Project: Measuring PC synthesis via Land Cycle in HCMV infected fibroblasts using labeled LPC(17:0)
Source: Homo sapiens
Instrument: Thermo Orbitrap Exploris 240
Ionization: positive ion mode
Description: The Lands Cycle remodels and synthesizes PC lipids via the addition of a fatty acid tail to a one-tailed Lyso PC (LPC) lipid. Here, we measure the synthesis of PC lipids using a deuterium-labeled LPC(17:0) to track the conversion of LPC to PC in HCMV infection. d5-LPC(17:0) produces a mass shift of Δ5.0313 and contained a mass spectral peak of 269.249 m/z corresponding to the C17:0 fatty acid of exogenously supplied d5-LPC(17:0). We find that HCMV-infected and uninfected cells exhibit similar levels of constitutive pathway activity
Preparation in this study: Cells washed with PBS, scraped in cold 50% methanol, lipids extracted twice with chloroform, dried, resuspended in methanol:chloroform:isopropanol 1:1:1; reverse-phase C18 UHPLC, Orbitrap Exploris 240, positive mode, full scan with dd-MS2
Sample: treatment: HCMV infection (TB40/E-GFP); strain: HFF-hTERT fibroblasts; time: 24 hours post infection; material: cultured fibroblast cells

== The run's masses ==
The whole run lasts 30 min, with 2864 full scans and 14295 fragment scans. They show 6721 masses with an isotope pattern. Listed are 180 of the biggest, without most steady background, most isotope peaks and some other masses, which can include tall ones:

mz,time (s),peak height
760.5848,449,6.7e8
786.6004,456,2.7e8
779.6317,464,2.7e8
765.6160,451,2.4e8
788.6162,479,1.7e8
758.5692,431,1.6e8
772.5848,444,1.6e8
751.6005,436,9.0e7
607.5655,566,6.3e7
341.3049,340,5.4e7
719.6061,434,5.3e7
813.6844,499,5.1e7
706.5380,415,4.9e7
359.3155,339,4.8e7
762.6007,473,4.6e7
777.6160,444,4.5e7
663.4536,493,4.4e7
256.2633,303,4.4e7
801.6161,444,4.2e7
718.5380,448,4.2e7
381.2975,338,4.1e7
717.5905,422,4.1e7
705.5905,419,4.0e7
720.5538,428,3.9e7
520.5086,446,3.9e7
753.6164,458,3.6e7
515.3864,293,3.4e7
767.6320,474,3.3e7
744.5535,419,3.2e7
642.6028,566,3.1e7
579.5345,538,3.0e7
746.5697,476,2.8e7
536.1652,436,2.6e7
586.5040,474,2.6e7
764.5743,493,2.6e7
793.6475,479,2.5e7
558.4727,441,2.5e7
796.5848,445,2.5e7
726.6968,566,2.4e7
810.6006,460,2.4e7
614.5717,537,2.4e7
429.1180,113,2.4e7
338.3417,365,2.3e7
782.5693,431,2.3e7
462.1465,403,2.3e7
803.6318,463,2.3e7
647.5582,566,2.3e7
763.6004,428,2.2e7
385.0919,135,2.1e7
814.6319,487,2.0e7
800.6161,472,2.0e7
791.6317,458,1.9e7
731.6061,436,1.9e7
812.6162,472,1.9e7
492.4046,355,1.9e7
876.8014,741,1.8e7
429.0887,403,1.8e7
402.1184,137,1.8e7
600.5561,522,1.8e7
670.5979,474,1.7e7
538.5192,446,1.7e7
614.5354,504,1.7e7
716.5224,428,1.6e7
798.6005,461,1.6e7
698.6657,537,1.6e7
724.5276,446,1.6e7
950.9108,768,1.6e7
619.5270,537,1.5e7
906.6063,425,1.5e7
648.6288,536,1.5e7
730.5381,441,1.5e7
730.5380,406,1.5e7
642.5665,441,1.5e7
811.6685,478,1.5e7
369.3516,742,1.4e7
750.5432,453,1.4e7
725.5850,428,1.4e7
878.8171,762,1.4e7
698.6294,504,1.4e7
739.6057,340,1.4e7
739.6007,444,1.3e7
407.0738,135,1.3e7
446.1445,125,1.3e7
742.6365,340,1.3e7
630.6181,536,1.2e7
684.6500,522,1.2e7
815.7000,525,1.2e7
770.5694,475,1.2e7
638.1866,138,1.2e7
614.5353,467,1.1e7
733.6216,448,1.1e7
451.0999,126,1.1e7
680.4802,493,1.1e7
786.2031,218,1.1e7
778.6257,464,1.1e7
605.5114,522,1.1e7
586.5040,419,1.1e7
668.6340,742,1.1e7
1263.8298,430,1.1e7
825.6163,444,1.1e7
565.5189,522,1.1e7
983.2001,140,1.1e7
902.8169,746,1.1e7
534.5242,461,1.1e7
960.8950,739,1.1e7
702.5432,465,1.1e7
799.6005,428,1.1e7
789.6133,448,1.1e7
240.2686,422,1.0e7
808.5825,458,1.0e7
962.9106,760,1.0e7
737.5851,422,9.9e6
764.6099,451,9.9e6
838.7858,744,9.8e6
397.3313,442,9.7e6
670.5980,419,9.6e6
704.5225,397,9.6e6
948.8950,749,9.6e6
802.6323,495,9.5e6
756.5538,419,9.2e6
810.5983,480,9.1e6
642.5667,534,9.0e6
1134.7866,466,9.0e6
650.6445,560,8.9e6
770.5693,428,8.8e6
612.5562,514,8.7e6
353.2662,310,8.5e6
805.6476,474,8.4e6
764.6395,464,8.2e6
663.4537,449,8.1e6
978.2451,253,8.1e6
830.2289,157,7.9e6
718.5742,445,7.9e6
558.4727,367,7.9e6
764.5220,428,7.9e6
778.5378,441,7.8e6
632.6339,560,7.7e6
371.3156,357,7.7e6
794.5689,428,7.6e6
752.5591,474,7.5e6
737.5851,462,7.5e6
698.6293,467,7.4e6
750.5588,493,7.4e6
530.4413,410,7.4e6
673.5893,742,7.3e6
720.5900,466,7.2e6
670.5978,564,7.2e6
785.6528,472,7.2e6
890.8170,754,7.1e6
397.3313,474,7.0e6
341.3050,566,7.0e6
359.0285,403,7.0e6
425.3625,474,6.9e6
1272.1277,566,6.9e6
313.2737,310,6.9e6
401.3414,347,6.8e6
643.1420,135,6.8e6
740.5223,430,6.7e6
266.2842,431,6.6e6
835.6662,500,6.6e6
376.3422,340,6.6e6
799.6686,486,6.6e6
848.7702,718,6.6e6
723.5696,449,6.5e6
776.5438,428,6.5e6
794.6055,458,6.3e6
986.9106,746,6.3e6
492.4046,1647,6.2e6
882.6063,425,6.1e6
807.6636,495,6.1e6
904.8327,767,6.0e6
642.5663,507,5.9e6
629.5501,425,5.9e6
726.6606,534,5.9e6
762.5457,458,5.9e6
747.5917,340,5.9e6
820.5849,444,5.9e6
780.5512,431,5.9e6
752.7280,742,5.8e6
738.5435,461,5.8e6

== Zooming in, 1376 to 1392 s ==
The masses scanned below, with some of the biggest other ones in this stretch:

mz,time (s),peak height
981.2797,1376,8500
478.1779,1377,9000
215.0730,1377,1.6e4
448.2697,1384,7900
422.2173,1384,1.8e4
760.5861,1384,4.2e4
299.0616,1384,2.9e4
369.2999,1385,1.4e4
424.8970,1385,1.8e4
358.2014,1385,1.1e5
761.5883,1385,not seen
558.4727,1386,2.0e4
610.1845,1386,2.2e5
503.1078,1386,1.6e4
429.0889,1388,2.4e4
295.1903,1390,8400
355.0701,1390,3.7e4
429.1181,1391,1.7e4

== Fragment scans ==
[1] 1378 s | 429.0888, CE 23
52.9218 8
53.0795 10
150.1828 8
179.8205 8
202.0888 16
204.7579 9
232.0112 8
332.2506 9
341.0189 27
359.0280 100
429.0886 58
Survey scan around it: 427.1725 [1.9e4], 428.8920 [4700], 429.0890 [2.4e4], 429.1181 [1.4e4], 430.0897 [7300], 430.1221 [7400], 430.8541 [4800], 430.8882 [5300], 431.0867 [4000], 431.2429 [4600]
Reads as siloxane background ion. This scan alone may not settle the call.

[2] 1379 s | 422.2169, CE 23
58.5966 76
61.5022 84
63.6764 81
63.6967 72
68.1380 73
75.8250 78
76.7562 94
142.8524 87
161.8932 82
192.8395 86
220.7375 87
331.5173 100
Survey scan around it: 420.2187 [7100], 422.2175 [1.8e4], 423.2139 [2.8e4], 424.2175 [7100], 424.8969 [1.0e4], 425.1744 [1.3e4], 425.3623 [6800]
Ion formula probably C22H32NO7+. This ion alone may not settle the call. Much of the strong signal is not assigned to this ion.

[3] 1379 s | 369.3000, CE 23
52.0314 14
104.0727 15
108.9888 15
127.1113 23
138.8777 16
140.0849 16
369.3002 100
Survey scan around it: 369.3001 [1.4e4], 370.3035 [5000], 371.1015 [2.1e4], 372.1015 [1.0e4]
Ion formula probably C22H41O4+.

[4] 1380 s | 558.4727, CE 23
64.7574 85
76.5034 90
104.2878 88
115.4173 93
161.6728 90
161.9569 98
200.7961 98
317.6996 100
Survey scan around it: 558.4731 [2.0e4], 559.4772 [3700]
Ion formula probably C32H64NO6+. This scan alone may not settle the call. Much of the strong signal is not assigned to this ion.

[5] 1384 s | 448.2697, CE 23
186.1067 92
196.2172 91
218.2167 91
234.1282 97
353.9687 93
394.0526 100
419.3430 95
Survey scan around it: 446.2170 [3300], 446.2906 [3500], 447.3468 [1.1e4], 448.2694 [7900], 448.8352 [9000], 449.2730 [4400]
Ion formula probably C25H38NO6+. This scan alone may not settle the call. Much of the strong signal is not assigned to this ion. The spectrum may be mixed.

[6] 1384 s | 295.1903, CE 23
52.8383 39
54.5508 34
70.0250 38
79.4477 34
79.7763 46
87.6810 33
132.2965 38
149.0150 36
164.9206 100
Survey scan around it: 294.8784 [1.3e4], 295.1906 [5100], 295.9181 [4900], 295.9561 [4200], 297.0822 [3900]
Ion formula probably C17H27O4+. This ion alone may not settle the call. Much of the strong signal is not assigned to this ion. The spectrum may be mixed.

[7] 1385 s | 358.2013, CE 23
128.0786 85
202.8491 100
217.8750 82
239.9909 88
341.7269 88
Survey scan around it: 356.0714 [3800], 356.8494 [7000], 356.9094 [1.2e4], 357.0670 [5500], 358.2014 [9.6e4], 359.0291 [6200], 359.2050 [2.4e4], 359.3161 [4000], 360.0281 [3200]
Ion formula probably C21H28NO4+. Much of the strong signal is not assigned to this ion.

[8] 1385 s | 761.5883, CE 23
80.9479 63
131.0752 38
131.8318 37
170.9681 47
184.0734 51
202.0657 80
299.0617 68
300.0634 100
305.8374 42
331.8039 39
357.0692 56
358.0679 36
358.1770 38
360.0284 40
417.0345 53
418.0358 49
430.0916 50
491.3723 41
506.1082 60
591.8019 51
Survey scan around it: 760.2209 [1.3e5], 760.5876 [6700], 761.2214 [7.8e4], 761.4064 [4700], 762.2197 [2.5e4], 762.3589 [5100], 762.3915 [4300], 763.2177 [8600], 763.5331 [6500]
Ion formula probably C42H83NO8P+. The selected precursor is its M+1 isotope peak.

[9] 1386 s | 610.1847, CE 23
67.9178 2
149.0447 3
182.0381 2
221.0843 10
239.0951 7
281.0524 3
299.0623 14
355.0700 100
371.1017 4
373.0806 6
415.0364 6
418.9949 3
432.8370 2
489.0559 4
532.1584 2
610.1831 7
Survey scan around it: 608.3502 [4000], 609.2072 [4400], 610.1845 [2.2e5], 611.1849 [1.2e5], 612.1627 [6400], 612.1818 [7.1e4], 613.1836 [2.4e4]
Reads as siloxane background ion.

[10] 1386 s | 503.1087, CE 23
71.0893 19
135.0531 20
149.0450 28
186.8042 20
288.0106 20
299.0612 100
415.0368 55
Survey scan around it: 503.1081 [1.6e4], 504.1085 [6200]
Reads as siloxane background ion.

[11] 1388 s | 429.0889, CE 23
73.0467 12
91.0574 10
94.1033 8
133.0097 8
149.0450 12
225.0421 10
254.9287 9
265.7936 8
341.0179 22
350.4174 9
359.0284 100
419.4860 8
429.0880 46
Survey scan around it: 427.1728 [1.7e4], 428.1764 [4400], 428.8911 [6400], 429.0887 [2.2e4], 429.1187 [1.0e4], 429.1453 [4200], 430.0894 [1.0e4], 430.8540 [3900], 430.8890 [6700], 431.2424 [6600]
Reads as siloxane background ion.

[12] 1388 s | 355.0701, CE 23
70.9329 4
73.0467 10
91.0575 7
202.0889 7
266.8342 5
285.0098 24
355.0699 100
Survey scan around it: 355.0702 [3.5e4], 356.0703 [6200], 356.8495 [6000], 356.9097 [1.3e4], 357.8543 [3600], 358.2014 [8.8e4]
Reads as siloxane background ion.

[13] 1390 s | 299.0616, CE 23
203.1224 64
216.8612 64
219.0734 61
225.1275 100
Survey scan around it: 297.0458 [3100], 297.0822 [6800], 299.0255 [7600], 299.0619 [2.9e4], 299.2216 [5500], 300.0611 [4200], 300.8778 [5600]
Ion formula probably C20H12OP+. May be an in-source fragment. Much of the strong signal is not assigned to this ion.

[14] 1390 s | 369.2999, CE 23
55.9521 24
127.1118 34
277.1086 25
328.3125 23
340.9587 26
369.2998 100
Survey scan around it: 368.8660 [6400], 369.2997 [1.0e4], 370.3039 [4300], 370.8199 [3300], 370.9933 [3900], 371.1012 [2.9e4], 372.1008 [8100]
Ion formula probably C22H41O4+.

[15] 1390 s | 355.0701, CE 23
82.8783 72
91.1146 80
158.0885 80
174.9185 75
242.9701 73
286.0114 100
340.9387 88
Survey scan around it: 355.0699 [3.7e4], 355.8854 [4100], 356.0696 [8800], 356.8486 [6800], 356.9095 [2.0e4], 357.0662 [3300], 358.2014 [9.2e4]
Reads as siloxane background ion. This scan alone may not settle the call.

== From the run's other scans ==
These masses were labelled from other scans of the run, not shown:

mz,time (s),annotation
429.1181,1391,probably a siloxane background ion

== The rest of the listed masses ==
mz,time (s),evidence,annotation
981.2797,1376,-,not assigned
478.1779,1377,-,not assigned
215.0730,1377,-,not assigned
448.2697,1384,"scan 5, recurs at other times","tentatively C25H38NO6+ (the spectrum may be mixed) (perhaps background, or a peak's tail)"
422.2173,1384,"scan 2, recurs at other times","tentatively C22H32NO7+ (the spectrum may be mixed) (perhaps background, or a peak's tail)"
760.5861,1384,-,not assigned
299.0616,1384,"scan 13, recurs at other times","tentatively C20H12OP+ (the spectrum may be mixed) (perhaps background, or a peak's tail)"
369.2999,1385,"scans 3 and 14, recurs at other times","tentatively C22H41O4+ (perhaps background, or a peak's tail)"
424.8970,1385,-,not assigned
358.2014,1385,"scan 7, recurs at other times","tentatively C21H28NO4+ (the spectrum may be mixed) (perhaps background, or a peak's tail)"
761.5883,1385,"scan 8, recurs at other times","perhaps an isotope peak of C42H83NO8P+ (not in the survey scan, so doubtful) (perhaps background, or a peak's tail)"
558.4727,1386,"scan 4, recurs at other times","tentatively C32H64NO6+ (the spectrum may be mixed) (perhaps background, or a peak's tail)"
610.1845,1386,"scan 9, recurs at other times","probably a siloxane background ion (perhaps background, or a peak's tail)"
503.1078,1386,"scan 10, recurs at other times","probably a siloxane background ion (perhaps background, or a peak's tail)"
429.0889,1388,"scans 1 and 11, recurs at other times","probably a siloxane background ion (perhaps background, or a peak's tail)"
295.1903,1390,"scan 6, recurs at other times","tentatively C17H27O4+ (the spectrum may be mixed) (perhaps background, or a peak's tail)"
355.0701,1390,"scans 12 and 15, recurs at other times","probably a siloxane background ion (perhaps background, or a peak's tail)"